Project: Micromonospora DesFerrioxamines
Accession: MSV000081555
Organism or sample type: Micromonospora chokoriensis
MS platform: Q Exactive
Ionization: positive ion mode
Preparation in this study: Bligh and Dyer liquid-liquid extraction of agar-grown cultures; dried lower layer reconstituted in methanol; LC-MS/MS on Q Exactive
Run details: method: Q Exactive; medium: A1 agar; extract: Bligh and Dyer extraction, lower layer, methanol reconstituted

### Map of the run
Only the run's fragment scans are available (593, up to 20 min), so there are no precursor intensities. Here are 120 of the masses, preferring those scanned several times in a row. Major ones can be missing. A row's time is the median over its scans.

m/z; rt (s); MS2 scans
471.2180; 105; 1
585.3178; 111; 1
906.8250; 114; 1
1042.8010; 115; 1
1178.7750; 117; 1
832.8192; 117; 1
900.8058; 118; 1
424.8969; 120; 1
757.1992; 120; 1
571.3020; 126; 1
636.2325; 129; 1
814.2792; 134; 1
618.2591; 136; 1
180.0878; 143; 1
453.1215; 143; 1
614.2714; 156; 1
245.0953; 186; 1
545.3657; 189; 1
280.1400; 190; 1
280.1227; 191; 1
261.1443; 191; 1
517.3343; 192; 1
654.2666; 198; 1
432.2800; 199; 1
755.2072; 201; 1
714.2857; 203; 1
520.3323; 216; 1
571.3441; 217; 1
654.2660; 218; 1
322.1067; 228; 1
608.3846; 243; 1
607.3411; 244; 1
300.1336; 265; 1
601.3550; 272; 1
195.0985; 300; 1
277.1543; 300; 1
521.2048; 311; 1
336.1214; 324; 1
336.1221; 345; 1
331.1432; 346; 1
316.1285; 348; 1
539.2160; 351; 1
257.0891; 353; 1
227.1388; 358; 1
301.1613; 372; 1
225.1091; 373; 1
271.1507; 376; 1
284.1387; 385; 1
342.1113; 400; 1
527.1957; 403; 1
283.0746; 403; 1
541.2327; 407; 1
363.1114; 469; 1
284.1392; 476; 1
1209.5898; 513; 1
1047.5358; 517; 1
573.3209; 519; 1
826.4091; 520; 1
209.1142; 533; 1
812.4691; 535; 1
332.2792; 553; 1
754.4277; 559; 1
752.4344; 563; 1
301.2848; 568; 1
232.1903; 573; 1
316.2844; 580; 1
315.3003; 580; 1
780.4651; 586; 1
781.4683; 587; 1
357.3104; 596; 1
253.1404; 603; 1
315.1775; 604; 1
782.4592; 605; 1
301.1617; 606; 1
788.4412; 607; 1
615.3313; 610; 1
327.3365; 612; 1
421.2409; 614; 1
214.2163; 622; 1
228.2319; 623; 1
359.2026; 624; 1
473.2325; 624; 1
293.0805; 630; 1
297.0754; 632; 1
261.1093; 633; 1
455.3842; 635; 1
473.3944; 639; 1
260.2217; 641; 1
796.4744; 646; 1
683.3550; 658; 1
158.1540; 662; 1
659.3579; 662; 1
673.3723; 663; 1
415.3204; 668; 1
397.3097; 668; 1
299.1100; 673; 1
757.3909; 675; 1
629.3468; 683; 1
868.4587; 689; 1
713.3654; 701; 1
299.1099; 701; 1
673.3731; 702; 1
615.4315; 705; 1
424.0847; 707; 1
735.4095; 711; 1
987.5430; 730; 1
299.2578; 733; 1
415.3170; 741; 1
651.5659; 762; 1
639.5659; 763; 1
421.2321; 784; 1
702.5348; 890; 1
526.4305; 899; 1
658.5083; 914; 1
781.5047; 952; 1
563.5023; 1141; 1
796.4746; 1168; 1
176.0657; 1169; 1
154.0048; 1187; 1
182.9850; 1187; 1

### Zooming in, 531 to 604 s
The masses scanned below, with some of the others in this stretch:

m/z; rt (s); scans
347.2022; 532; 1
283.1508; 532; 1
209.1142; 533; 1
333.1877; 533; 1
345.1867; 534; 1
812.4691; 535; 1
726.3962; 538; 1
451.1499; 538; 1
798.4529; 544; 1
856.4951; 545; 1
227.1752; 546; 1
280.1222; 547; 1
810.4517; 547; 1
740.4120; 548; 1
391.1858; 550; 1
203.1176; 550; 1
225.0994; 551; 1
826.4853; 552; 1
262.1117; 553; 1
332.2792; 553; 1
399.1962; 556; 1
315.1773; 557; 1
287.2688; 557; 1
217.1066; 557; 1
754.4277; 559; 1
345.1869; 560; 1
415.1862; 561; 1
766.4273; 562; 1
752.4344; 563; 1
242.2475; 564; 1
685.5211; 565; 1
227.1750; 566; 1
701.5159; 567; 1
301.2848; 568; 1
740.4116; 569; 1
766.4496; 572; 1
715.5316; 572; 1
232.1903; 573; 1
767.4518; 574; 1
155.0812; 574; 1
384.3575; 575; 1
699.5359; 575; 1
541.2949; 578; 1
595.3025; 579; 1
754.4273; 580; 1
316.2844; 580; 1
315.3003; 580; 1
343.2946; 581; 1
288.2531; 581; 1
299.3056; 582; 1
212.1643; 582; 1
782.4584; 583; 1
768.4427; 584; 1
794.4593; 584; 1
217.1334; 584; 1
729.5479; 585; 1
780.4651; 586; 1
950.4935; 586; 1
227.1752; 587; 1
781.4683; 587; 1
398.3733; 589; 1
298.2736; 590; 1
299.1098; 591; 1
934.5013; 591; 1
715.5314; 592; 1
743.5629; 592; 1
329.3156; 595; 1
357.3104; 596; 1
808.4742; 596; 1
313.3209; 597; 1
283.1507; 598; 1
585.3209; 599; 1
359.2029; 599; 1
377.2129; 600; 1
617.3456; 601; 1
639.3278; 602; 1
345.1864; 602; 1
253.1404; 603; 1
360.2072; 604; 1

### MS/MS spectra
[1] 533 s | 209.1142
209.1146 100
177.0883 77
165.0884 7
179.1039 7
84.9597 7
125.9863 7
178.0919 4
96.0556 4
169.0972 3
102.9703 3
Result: Neutral losses: CH4O to 177.0883.

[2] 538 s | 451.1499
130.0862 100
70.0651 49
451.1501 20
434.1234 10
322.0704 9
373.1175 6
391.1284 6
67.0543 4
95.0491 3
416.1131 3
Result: Neutral losses: NH3 to 434.1234. Formula candidates: C24H23N2O7+, score 0.76; C16H27N4O9S+, score 0.10. Assuming C24H23N2O7+: assigned ions: 434.1234 C24H20NO7+, 391.1284 C22H19N2O5+, 373.1175 C22H17N2O4+, 322.0704 C18H12NO5+, 130.0862 C6H12NO2+, 70.0651 C4H8N+.

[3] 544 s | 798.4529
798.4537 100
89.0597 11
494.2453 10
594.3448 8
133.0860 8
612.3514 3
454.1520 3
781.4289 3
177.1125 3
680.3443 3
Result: Small ions: 133.0860 C6H13O3+, 89.0597 C4H9O2+. Often a marker: 133.0860 (polyethylene glycol unit), 89.0597 (polyethylene glycol unit); isomers are possible.

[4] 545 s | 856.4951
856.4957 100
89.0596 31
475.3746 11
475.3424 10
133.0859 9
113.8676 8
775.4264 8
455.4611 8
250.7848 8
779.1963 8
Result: Small ions: 133.0859 C6H13O3+, 89.0596 C4H9O2+. Often a marker: 133.0859 (polyethylene glycol unit), 89.0596 (polyethylene glycol unit); isomers are possible.

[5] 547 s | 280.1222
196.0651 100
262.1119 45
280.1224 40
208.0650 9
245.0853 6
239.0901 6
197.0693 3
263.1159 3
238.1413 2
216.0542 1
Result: C12H18N5OS+; most likely C12H17N5OS as [M+H]+. No structure assigned. Estimated probability 0.96.
Structure candidates for C12H17N5OS [M+H]+, most likely first: CSc1nc(NCC=C(C)CO)c2c(ncn2C)n1 (0.19); CSc1nc(NCC=C(C)CO)c2ncn(C)c2n1 (in silico) (0.06); CSc1nc(N(C)CC=C(C)CO)c2[nH]cnc2n1 (in silico) (0.04); not listed (0.71)
Peak formulas, by exact mass: 280.1224: C12H18N5OS+ precursor; 262.1119: C12H16N5S+ (H2O lost); 245.0853: C12H13N4S+ (H2O + NH3 lost); 208.0650: C8H10N5S+ (C4H8O lost); 196.0651: C7H10N5S+ (C5H8O lost)

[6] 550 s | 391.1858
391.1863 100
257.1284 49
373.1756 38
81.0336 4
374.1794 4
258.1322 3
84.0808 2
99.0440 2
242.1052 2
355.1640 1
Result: C20H27N2O6+; most likely C20H26N2O6 as [M+H]+. No structure assigned. Estimated probability 0.75.
Peak formulas, by exact mass: 391.1863: C20H27N2O6+ precursor; 373.1756: C20H25N2O5+ (H2O lost); 257.1284: C15H17N2O2+; 84.0808: C5H10N+; 81.0336: C5H5O+

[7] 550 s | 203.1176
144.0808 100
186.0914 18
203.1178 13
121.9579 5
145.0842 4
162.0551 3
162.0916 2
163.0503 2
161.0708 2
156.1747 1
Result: C12H15N2O+; most likely C12H14N2O as [M+H]+. No structure assigned. Estimated probability 0.96. Likely class: Indoles and derivatives.
Structure candidates for C12H14N2O [M+H]+, most likely first: N-Acetyltryptamine, CC(=O)NCCc1c[nH]c2ccccc12 (0.19); not listed (0.81)
Peak formulas, by exact mass: 203.1178: C12H15N2O+ precursor; 186.0914: C12H12NO+ (NH3 lost); 144.0808: C10H10N+ (C2H5NO lost)

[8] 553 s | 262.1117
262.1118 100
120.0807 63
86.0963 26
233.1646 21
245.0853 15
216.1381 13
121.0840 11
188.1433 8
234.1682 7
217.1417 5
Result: C12H16N5S+; most likely C12H15N5S as [M+H]+. No structure assigned. Estimated probability 0.92.
Peak formulas, by exact mass: 262.1118: C12H16N5S+ precursor; 245.0853: C12H13N4S+ (NH3 lost); 120.0807: C8H10N+; 86.0963: C5H12N+

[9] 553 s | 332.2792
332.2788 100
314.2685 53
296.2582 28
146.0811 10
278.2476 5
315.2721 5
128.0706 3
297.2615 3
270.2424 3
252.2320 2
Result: C18H38NO4+; most likely C18H37NO4 as [M+H]+. No structure assigned. Estimated probability 0.96.
Structure candidates for C18H37NO4 [M+H]+, most likely first: CCCCCCCCCCCCC(O)C1NC(CO)C(O)C1O (0.21); batzellaside A, CCCCCCCCCCC(O)CC1CC(O)C(O)C(CO)N1 (0.18); 1-dodecyl-2-(hydroxymethyl)piperidine-3,4,5-triol, CCCCCCCCCCCCN1CC(O)C(O)C(O)C1CO (0.07); CCCCCCCCCCC(O)CC1NC(CO)C(O)CC1O (in silico) (0.03); not listed (0.51)
Peak formulas, by exact mass: 332.2788: C18H38NO4+ precursor; 314.2685: C18H36NO3+ (H2O lost); 296.2582: C18H34NO2+ (2 H2O lost); 278.2476: C18H32NO+ (3 H2O lost); 270.2424: C16H32NO2+ (C2H6O2 lost); 252.2320: C16H30NO+; 146.0811: C6H12NO3+; 128.0706: C6H10NO2+

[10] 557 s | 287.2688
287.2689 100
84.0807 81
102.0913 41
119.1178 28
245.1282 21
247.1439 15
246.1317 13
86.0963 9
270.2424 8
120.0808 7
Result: C16H35N2O2+; most likely C16H34N2O2 as [M+H]+. No structure assigned. Estimated probability 0.84.
Peak formulas, by exact mass: 287.2689: C16H35N2O2+ precursor; 270.2424: C16H32NO2+ (NH3 lost); 120.0808: C8H10N+; 119.1178: C5H15N2O+; 102.0913: C5H12NO+; 86.0963: C5H12N+; 84.0807: C5H10N+

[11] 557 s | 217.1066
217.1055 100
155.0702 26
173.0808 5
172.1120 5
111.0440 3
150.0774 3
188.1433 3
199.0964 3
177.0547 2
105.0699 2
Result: Neutral losses: H2O to 199.0964. Formula candidates: C10H17O5+, score 0.77. If right, neutral C10H16O5, [M+H]+. Assuming C10H17O5+: fragments: 199.0964 C10H15O4+, 173.0808 C8H13O4+, 155.0702 C8H11O3+, 111.0440 C6H7O2+, 105.0699 C8H9+. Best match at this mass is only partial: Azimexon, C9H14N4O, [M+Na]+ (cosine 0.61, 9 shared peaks).

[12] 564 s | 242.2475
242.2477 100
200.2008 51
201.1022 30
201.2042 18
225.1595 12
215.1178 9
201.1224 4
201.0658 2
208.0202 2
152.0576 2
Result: Best ion formula, uncertain: C15H32NO+.

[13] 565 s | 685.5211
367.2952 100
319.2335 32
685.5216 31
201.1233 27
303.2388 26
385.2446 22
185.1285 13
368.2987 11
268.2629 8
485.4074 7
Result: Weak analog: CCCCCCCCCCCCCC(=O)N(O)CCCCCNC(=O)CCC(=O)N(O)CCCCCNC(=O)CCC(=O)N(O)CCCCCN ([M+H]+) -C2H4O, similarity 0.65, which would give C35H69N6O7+.

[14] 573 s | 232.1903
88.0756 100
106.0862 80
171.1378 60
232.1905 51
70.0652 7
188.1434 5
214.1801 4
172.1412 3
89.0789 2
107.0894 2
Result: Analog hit: Lauryl diethanolamide | CCCCCCCCCCCC(=O)N(CCO)CCO | [M+H]+ | delta -56.0626 | -C4H8. (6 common, 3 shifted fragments) Formula C12H25NO3, [M+H]+. Probably C4H8 fewer (shorter chain); the site is not known. The scaffold is a hypothesis.
Peak formulas, by exact mass: 232.1905: C12H26NO3+ precursor; 214.1801: C12H24NO2+ (H2O lost); 171.1378: C10H19O2+ (C2H7NO lost); 106.0862: C4H12NO2+; 88.0756: C4H10NO+; 70.0652: C4H8N+

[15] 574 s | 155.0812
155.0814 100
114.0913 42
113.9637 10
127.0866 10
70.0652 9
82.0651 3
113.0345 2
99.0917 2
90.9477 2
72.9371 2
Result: Composition C7H11N2O2+; not identified further.

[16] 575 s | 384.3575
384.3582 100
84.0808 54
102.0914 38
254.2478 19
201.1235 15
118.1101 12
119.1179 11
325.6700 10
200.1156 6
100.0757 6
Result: Formula candidates: C22H46N3O2+, score 0.83. If right, neutral C22H45N3O2, [M+H]+. Assuming C22H46N3O2+: fragment formulas: 254.2478 C16H32NO+, 119.1179 C5H15N2O+, 102.0914 C5H12NO+, 100.0757 C5H10NO+, 84.0808 C5H10N+.

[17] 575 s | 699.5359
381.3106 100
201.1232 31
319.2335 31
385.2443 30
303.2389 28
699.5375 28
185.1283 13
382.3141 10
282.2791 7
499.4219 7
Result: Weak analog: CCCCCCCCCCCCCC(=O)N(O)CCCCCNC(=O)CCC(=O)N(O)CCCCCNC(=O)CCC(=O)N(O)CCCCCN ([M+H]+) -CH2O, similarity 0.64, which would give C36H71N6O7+.

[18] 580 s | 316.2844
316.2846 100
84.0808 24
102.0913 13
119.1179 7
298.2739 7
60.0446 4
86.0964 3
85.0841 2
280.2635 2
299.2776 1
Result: C18H38NO3+; most likely C18H37NO3 as [M+H]+. No structure assigned. Estimated probability 0.87.
Peak formulas, by exact mass: 316.2846: C18H38NO3+ precursor; 298.2739: C18H36NO2+ (H2O lost); 280.2635: C18H34NO+ (2 H2O lost); 102.0913: C5H12NO+; 86.0964: C5H12N+; 84.0808: C5H10N+; 60.0446: C2H6NO+

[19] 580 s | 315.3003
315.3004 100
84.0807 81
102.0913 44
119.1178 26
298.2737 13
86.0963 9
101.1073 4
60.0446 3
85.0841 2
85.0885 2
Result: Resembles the [M+H]+ spectrum of Lys-C13:0 (CCCCCCCCCCCCC(=O)NC(CCCCN)C(=O)O, m/z 343.2955); the precursor differs by -CO. (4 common, 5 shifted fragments) That gives C18H38N2O2 ([M+H]+). The formula is firmer than the structure.
Peak formulas, by exact mass: 315.3004: C18H39N2O2+ precursor; 119.1178: C5H15N2O+; 102.0913: C5H12NO+; 101.1073: C5H13N2+; 84.0807: C5H10N+

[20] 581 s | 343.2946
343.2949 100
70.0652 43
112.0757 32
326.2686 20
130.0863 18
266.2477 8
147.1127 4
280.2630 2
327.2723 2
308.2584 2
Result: Composition C19H39N2O3+; not identified further. Estimated probability 0.96.
Peak formulas, by exact mass: 343.2949: C19H39N2O3+ precursor; 326.2686: C19H36NO3+ (NH3 lost); 280.2630: C18H34NO+ (CH5NO2 lost); 266.2477: C17H32NO+ (C2H7NO2 lost); 147.1127: C6H15N2O2+; 130.0863: C6H12NO2+; 112.0757: C6H10NO+; 70.0652: C4H8N+

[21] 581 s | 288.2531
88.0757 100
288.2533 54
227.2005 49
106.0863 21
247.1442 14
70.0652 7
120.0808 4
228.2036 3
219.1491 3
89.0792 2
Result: Lauryl diethanolamide, CCCCCCCCCCCC(=O)N(CCO)CCO or a close isomer (C16H33NO3, [M+H]+). Estimated probability 0.94.
Peak formulas, by exact mass: 288.2533: C16H34NO3+ precursor; 227.2005: C14H27O2+ (C2H7NO lost); 106.0863: C4H12NO2+; 88.0757: C4H10NO+; 70.0652: C4H8N+

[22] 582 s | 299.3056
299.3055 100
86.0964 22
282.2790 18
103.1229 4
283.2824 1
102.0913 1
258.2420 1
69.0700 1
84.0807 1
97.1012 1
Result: C18H39N2O+; most likely C18H38N2O as [M+H]+. No structure assigned. Estimated probability 0.79. Likely class: Fatty Acyls.
Structure candidates for C18H38N2O [M+H]+, most likely first: CCCCCCCCCCCCC(=O)NCCCCCN (in silico) (0.17); not listed (0.83)
Peak formulas, by exact mass: 299.3055: C18H39N2O+ precursor; 282.2790: C18H36NO+ (NH3 lost); 103.1229: C5H15N2+; 102.0913: C5H12NO+; 86.0964: C5H12N+

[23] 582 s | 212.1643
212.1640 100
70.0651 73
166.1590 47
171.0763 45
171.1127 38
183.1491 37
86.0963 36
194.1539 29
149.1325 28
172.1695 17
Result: Composition C12H22NO2+; not identified further. Estimated probability 0.98.
Peak formulas, by exact mass: 212.1640: C12H22NO2+ precursor; 194.1539: C12H20NO+ (H2O lost); 166.1590: C11H20N+ (CH2O2 lost); 149.1325: C11H17+ (CH5NO2 lost); 86.0963: C5H12N+; 70.0651: C4H8N+

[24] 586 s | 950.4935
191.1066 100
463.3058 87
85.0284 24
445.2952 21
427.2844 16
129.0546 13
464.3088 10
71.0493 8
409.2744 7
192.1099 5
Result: Best ion formula, uncertain: C45H76NO20+. Estimated probability 0.85. Likely class: Steroids and steroid derivatives.
Peak formulas, by exact mass: 463.3058: C27H43O6+; 445.2952: C27H41O5+; 427.2844: C27H39O4+; 409.2744: C27H37O3+; 191.1066: C12H15O2+; 129.0546: C6H9O3+; 85.0284: C4H5O2+; 71.0493: C4H7O+

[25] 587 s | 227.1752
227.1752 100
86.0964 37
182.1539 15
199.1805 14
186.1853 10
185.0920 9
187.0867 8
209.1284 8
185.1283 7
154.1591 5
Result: Composition C12H23N2O2+; not identified further. Estimated probability 1.00. Likely class: Carboxylic acids and derivatives.
Peak formulas, by exact mass: 227.1752: C12H23N2O2+ precursor; 199.1805: C11H23N2O+ (CO lost); 185.1283: C9H17N2O2+ (C3H6 lost); 182.1539: C11H20NO+ (CH3NO lost); 154.1591: C10H20N+ (C2H3NO2 lost); 86.0964: C5H12N+

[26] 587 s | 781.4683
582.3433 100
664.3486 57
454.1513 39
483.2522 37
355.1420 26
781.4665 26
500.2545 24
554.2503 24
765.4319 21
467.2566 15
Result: Unknown.

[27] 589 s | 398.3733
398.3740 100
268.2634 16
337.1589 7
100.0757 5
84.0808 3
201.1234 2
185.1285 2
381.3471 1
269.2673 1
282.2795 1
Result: Best ion formula, uncertain: C23H48N3O2+. Estimated probability 0.86.
Peak formulas, by exact mass: 398.3740: C23H48N3O2+ precursor; 381.3471: C23H45N2O2+ (NH3 lost); 282.2795: C18H36NO+; 268.2634: C17H34NO+; 185.1285: C9H17N2O2+; 100.0757: C5H10NO+; 84.0808: C5H10N+

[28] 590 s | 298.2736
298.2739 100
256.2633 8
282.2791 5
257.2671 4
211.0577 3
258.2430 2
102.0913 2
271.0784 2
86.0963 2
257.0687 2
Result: Composition C18H36NO2+; not identified further.

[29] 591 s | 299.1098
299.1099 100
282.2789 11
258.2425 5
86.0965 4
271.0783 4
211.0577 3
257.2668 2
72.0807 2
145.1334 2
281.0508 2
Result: Neutral losses: C2H4 to 271.0783. Small ions: 145.1334 C7H17N2O+, 86.0965 C5H12N+, 72.0807 C4H10N+. Often a marker: 86.0965 (leucine or isoleucine immonium); isomers are possible.

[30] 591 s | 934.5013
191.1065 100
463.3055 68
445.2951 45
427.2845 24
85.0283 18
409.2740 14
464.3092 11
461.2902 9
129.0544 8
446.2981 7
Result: Small ions: 129.0544 C6H9O3+, 85.0283 C4H5O2+.

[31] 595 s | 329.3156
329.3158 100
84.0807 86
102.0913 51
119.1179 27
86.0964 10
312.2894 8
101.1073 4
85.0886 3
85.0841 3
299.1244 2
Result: Level 3: related to the [M+H]+ ion of Lys-C14:0, CCCCCCCCCCCCCC(=O)NC(CCCCN)C(=O)O, with -CO (-27.9949 Da). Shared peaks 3, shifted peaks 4. Likely C19H40N2O2, observed as [M+H]+. The formula is firmer than the structure.
Peak formulas, by exact mass: 329.3158: C19H41N2O2+ precursor; 119.1179: C5H15N2O+; 102.0913: C5H12NO+; 101.1073: C5H13N2+; 84.0807: C5H10N+

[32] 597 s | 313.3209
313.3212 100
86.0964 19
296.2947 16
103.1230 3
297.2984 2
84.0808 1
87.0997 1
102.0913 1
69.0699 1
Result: Tentatively N-(5-aminopentyl)tetradecanamide, CCCCCCCCCCCCCC(=O)NCCCCCN or a related isomer (C19H40N2O, [M+H]+). The candidate was generated in silico. Estimated probability 0.78.
Peak formulas, by exact mass: 313.3212: C19H41N2O+ precursor; 296.2947: C19H38NO+ (NH3 lost); 103.1230: C5H15N2+; 86.0964: C5H12N+; 84.0808: C5H10N+

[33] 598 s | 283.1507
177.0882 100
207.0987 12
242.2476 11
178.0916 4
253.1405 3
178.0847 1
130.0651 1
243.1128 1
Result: No confident match or formula.

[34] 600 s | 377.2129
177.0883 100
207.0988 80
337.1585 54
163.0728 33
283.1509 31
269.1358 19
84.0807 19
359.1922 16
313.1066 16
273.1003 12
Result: C14H28N6O6, seen as [M+H]+; assigned to COCN(CO)c1nc(N(COC)COC)nc(N(COC)COC)n1. Estimated probability 0.90. Likely class: Organonitrogen compounds.
Structure candidates for C14H28N6O6 [M+H]+, most likely first: COCN(CO)c1nc(N(COC)COC)nc(N(COC)COC)n1 (0.90); not listed (0.10)
Peak formulas, by exact mass: 283.1509: C11H19N6O3+; 207.0988: C8H11N6O+; 177.0883: C7H9N6+; 163.0728: C6H7N6+; 84.0807: C5H10N+

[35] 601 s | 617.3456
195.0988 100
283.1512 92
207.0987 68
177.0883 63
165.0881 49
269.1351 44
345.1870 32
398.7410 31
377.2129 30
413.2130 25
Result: Best ion formula, uncertain: C23H45N12O8+. Estimated probability 0.60.
Structure candidates for C23H44N12O8 [M+H]+, most likely first: COCN(COC)c1nc(NCNc2nc(N(COC)COC)nc(N(COC)COC)n2)nc(N(COC)COC)n1 (0.21); not listed (0.79)
Peak formulas, by exact mass: 377.2129: C12H27N9O5+•; 345.1870: C11H23N9O4+•; 283.1512: C11H19N6O3+; 207.0987: C8H11N6O+; 195.0988: C7H11N6O+; 177.0883: C7H9N6+; 165.0881: C6H9N6+

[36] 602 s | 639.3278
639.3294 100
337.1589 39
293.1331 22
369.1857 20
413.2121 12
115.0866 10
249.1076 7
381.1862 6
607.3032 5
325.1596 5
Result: Neutral losses: CH4O to 607.3032. Small ions: 115.0866 C5H11N2O+.

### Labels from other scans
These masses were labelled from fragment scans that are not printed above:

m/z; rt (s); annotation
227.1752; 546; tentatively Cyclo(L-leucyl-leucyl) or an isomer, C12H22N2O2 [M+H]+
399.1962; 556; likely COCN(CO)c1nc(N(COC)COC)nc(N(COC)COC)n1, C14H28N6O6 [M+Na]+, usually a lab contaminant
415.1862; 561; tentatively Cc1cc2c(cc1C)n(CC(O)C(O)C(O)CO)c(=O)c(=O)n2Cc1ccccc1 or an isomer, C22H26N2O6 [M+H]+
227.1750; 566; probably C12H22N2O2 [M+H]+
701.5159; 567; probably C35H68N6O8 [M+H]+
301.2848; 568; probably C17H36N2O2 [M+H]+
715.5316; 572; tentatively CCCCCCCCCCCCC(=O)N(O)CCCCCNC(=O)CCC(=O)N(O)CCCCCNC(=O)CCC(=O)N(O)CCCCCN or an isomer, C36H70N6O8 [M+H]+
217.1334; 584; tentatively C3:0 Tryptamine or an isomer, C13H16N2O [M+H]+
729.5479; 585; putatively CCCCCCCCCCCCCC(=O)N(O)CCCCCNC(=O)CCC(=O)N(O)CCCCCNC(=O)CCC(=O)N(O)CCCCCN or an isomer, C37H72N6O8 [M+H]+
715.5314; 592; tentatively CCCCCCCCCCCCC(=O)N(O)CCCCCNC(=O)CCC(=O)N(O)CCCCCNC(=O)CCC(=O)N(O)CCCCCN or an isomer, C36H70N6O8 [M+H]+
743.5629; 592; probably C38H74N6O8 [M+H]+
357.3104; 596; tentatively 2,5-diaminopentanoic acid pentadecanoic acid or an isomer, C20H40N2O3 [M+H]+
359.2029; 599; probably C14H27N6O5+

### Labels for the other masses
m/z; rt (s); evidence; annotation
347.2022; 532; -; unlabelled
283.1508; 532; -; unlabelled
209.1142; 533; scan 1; unlabelled
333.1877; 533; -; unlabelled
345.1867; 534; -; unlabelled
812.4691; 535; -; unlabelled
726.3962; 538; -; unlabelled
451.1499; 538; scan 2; unlabelled
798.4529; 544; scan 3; unlabelled
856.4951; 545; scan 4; unlabelled
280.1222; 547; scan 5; probably C12H17N5OS [M+H]+
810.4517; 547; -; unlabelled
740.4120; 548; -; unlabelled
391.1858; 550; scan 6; probably C20H26N2O6 [M+H]+
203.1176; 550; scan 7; probably C12H14N2O [M+H]+
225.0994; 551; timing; probably [M+Na]+ of the molecule that gives 203.1176 (C12H14N2O)
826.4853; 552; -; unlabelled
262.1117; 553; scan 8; probably C12H15N5S [M+H]+
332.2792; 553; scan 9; probably C18H37NO4 [M+H]+
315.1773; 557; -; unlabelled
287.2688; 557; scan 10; probably C16H34N2O2 [M+H]+
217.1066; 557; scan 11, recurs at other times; unlabelled (perhaps background, or a peak's tail)
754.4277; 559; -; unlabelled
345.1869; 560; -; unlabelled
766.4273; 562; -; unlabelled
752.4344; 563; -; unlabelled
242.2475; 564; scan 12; tentatively C15H32NO+
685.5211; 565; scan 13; unlabelled
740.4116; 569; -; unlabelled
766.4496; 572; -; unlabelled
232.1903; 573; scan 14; probably C12H25NO3 [M+H]+
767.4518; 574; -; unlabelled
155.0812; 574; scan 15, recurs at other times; probably C7H11N2O2+ (perhaps background, or a peak's tail)
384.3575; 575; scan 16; unlabelled
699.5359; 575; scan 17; unlabelled
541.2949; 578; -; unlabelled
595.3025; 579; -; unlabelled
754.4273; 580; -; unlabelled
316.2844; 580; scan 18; probably C18H37NO3 [M+H]+
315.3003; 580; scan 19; probably C18H38N2O2 [M+H]+
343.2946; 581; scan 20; C19H39N2O3+
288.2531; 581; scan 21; Lauryl diethanolamide or an isomer, C16H33NO3 [M+H]+, usually a lab contaminant
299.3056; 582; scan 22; probably C18H38N2O [M+H]+
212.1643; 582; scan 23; C12H22NO2+
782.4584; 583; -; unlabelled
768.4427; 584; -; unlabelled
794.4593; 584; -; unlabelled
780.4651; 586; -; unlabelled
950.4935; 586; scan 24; tentatively C45H76NO20+
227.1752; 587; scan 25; C12H23N2O2+
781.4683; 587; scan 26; unlabelled
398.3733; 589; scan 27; tentatively C23H48N3O2+
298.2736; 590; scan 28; probably C18H36NO2+
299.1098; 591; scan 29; unlabelled
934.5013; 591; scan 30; unlabelled
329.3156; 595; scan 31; probably C19H40N2O2 [M+H]+
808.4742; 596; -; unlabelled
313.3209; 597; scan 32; tentatively N-(5-aminopentyl)tetradecanamide or an isomer, C19H40N2O [M+H]+
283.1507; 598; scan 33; unlabelled
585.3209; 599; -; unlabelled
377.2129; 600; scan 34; COCN(CO)c1nc(N(COC)COC)nc(N(COC)COC)n1, C14H28N6O6 [M+H]+, usually a lab contaminant
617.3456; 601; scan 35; tentatively C23H45N12O8+
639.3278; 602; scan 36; unlabelled
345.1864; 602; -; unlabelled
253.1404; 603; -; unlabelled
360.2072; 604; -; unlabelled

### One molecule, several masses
- At 550 s, 2 masses probably come from one molecule, C12H14N2O: 203.1176 [M+H]+ and 225.0994 [M+Na]+.